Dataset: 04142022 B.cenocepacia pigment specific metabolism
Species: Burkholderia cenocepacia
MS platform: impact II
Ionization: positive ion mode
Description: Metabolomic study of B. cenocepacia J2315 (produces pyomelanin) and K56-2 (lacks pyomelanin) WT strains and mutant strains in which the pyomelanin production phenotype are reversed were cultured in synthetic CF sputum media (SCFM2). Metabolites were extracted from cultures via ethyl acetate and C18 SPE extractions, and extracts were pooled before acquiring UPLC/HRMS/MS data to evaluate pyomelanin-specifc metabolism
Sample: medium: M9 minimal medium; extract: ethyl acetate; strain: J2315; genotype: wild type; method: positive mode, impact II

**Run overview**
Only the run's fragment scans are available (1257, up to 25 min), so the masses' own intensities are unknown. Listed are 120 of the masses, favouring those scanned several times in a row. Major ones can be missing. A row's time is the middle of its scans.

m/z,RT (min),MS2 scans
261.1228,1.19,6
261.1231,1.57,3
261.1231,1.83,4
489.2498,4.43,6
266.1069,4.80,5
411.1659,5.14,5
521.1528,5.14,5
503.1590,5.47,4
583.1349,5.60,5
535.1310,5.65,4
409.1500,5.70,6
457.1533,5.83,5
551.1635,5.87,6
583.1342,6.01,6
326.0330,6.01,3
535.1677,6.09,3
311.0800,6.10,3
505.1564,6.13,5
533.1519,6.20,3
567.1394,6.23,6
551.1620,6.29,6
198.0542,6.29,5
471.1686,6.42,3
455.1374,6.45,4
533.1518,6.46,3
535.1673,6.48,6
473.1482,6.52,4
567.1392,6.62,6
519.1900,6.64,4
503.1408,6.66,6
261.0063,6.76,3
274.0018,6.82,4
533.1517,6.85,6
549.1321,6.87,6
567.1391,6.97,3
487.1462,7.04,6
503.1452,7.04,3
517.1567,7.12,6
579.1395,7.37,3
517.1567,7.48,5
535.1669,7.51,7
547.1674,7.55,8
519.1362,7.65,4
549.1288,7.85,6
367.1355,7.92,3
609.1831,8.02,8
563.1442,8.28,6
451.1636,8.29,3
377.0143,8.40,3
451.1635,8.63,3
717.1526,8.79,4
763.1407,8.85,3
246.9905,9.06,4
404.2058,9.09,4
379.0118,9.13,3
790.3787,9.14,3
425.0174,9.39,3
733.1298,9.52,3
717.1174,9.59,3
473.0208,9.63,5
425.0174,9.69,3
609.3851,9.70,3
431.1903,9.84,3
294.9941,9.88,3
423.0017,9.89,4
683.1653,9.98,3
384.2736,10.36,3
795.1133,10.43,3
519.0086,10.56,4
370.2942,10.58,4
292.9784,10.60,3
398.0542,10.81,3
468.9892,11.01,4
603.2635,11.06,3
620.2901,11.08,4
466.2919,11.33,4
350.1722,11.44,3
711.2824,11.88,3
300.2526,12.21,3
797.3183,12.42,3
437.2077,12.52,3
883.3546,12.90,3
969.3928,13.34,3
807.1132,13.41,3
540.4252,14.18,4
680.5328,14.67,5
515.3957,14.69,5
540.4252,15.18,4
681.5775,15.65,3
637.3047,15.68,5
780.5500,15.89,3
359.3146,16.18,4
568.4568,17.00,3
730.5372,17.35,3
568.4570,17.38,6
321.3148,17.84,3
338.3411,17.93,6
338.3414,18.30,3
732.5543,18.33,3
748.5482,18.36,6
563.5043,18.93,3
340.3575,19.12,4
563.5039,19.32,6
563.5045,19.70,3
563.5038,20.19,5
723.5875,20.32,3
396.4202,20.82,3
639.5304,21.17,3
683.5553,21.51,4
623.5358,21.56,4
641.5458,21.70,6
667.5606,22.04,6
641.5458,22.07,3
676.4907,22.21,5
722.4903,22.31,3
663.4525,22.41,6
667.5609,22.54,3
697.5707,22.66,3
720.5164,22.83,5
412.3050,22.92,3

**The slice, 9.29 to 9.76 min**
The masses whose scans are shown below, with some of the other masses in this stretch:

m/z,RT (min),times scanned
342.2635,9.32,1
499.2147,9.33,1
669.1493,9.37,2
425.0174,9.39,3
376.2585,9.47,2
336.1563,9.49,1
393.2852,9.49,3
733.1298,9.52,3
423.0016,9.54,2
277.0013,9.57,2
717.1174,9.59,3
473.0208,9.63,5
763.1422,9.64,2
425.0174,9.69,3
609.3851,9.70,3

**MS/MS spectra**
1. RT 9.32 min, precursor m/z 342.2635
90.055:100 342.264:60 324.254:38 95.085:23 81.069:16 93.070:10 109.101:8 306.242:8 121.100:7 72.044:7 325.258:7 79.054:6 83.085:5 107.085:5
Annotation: The ion is C19H36NO4+.
Annotated peaks:
- 342.264 = C19H36NO4+ (precursor)
- 324.254 = C19H34NO3+ loss of H2O
- 306.242 = C19H32NO2+ loss of 2 H2O
- 121.100 = C9H13+
- 109.101 = C8H13+
- 107.085 = C8H11+
- 95.085 = C7H11+
- 93.070 = C7H9+
- 90.055 = C3H8NO2+
- 83.085 = C6H11+
- 81.069 = C6H9+
- 79.054 = C6H7+
- 72.044 = C3H6NO+

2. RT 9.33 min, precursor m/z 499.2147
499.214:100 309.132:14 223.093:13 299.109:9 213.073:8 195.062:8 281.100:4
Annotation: Ion C22H36NaO11+, likely [M+Na]+ of C22H36O11; structure open.
Possible structures for C22H36O11 [M+Na]+ (probability):
- CCOC(=O)CC(C)OC(=O)CC(C)OC(=O)CC(C)OC(=O)CC(C)OC(=O)CC(C)O (in silico) 0.20
- something else 0.80
Annotated peaks:
- 499.214 = C22H36NaO11+ (precursor)
- 299.109 = C12H20NaO7+
- 223.093 = C10H16NaO4+
- 213.073 = C8H14NaO5+
- 195.062 = C8H12NaO4+

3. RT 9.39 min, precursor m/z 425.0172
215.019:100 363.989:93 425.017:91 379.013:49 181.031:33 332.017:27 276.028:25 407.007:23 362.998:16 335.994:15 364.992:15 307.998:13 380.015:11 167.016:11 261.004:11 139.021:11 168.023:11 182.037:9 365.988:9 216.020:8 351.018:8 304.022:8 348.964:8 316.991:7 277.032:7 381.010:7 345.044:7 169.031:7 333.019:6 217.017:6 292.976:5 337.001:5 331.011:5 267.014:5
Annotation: Losses from the precursor: H2O to 407.007, CH2O2 to 379.013. No confident formula. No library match.

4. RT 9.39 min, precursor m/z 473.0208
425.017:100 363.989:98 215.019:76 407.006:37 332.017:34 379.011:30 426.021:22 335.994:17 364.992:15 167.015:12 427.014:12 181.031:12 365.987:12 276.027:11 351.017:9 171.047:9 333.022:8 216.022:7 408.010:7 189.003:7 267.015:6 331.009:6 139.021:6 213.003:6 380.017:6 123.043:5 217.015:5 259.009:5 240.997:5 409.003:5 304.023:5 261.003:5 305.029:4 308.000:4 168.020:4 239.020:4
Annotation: Reads as iron adduct ion (FeC14H20NO12Na+).

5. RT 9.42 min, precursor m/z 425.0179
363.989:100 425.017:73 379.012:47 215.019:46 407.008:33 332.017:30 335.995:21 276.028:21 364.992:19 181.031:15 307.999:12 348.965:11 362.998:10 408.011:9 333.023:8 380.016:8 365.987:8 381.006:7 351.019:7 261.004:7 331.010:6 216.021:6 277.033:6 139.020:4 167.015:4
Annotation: Losses from the precursor: H2O to 407.008, CH2O2 to 379.012. No confident formula. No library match.

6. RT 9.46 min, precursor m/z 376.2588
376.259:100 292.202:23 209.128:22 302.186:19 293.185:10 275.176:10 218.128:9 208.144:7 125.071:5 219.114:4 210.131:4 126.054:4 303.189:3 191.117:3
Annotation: [M+H]+ of C21H33N3O3, probably CC(C)(C)C(=O)Nc1cc(NC(=O)C(C)(C)C)cc(NC(=O)C(C)(C)C)c1.
Possible structures for C21H33N3O3 [M+H]+ (probability):
- CC(C)(C)C(=O)Nc1cc(NC(=O)C(C)(C)C)cc(NC(=O)C(C)(C)C)c1 0.71
- something else 0.29
Annotated peaks:
- 376.259 = C21H34N3O3+ (precursor)
- 302.186 = C17H24N3O2+ loss of C4H10O
- 293.185 = C16H25N2O3+ loss of C5H9N
- 292.202 = C16H26N3O2+ loss of C5H8O
- 275.176 = C16H23N2O2+
- 218.128 = C12H16N3O+
- 209.128 = C11H17N2O2+
- 208.144 = C11H18N3O+
- 191.117 = C11H15N2O+
- 126.054 = C6H8NO2+
- 125.071 = C6H9N2O+

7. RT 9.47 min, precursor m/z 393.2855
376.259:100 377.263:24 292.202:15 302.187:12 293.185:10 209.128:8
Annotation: Appears at about the same time as scan 6, and together they fit one molecule, C21H33N3O3, as [M+H]+ there and [M+NH4]+ here. [M+NH4]+ of C21H33N3O3; best candidate, uncertain: CC(C)(C)C(=O)Nc1cc(NC(=O)C(C)(C)C)cc(NC(=O)C(C)(C)C)c1.
Possible structures for C21H33N3O3 [M+NH4]+ (probability):
- CC(C)(C)C(=O)Nc1cc(NC(=O)C(C)(C)C)cc(NC(=O)C(C)(C)C)c1 0.67
- N-[3,5-bis(2-methylbutanoylamino)phenyl]-2-methylbutanamide, CCC(C)C(=O)Nc1cc(NC(=O)C(C)CC)cc(NC(=O)C(C)CC)c1 0.05
- something else 0.28
Annotated peaks:
- 376.259 = C21H34N3O3+ loss of NH3
- 302.187 = C19H26O3+•
- 293.185 = C16H25N2O3+
- 292.202 = C16H26N3O2+
- 209.128 = C11H17N2O2+

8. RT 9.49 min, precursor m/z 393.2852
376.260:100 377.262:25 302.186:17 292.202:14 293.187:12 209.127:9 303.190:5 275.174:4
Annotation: Elutes with scan 6, and together they fit one molecule, C21H33N3O3, as [M+H]+ there and [M+NH4]+ here. [M+NH4]+ of C21H33N3O3; best candidate, uncertain: CC(C)(C)C(=O)Nc1cc(NC(=O)C(C)(C)C)cc(NC(=O)C(C)(C)C)c1.
Possible structures for C21H33N3O3 [M+NH4]+ (probability):
- CC(C)(C)C(=O)Nc1cc(NC(=O)C(C)(C)C)cc(NC(=O)C(C)(C)C)c1 0.67
- N-[3,5-bis(2-methylbutanoylamino)phenyl]-2-methylbutanamide, CCC(C)C(=O)Nc1cc(NC(=O)C(C)CC)cc(NC(=O)C(C)CC)c1 0.05
- something else 0.28
Annotated peaks:
- 376.260 = C21H34N3O3+ loss of NH3
- 302.186 = C19H26O3+•
- 275.174 = C16H23N2O2+
- 209.127 = C11H17N2O2+

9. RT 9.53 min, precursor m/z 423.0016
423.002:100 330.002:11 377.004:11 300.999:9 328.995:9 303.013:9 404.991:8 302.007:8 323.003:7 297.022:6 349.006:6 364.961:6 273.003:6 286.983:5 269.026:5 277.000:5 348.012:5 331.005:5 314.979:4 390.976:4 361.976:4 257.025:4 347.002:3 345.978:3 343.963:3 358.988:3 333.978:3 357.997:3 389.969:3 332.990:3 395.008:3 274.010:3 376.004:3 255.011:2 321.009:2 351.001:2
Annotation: Losses from the precursor: H2O to 404.991, CO to 395.008, CH4O to 390.976. No confident formula. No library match.

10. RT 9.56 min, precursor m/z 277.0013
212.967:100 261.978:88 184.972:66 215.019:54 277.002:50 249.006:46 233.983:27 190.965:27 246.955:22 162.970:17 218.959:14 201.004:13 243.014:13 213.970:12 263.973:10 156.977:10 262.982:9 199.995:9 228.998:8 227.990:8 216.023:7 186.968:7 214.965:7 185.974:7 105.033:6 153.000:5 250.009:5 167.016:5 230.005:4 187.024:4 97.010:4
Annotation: Reads as inorganic or metal-containing ion.

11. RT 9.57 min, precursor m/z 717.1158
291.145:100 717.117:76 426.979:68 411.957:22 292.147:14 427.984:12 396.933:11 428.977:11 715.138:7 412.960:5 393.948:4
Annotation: Formula candidates: C28H29O22+, score 0.12. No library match.

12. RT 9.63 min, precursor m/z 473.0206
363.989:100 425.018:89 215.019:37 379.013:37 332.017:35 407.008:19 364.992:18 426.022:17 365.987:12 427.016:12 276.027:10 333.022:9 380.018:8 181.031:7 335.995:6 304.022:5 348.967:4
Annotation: Reads as iron adduct ion (FeC14H20NO12Na+).

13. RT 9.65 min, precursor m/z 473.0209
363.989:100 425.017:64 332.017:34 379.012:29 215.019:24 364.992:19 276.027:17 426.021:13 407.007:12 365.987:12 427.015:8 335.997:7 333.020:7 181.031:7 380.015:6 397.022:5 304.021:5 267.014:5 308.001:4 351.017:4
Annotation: Reads as iron adduct ion (FeC14H20NO12Na+).

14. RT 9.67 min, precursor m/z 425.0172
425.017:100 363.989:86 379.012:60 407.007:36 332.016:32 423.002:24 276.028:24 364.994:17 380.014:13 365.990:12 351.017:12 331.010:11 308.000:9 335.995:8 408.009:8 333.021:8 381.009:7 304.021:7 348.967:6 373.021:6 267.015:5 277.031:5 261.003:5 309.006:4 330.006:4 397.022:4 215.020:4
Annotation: Losses from the precursor: H2O to 407.007, CH2O2 to 379.012, C2H2O3 to 351.017. No confident formula. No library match.

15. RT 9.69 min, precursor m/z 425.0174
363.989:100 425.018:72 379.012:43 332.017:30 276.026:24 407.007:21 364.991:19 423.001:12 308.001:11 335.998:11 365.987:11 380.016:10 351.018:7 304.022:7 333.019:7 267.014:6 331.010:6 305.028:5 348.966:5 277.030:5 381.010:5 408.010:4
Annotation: Losses from the precursor: H2O to 407.007, CH2O2 to 379.012. No confident formula. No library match.

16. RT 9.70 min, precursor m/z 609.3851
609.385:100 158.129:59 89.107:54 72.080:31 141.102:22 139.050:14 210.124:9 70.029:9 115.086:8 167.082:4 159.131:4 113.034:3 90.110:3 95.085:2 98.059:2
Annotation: Fragments with one fitting formula: 115.086 C5H11N2O+, 89.107 C4H13N2+, 72.080 C4H10N+, 70.029 C3H4NO+. No confident formula. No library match.

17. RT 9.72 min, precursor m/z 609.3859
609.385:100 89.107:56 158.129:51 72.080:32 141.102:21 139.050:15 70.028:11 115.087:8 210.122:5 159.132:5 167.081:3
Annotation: Fragments with one fitting formula: 115.087 C5H11N2O+, 89.107 C4H13N2+, 72.080 C4H10N+, 70.028 C3H4NO+. No confident formula. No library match.

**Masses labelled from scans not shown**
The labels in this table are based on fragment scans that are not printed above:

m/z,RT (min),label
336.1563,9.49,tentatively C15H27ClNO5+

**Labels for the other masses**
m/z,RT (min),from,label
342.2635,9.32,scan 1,C19H36NO4+
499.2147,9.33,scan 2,probably C22H36O11 [M+Na]+
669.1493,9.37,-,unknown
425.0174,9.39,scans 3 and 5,unknown
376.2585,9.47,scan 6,"likely CC(C)(C)C(=O)Nc1cc(NC(=O)C(C)(C)C)cc(NC(=O)C(C)(C)C)c1, C21H33N3O3 [M+H]+, usually a lab contaminant"
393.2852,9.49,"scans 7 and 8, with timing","probably [M+NH4]+ of the molecule that gives 376.2585 (C21H33N3O3), usually a lab contaminant"
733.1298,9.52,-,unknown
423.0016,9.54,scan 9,unknown
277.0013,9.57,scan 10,probably an inorganic or metal-containing ion
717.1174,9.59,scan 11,unknown
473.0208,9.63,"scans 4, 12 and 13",probably an iron adduct ion
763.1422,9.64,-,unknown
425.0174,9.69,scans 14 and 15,unknown
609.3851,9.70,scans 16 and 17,unknown

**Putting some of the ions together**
- At 9.47 min, 2 masses probably come from one molecule, likely CC(C)(C)C(=O)Nc1cc(NC(=O)C(C)(C)C)cc(NC(=O)C(C)(C)C)c1 (C21H33N3O3), usually a lab contaminant: 376.2585 [M+H]+ and 393.2852 [M+NH4]+.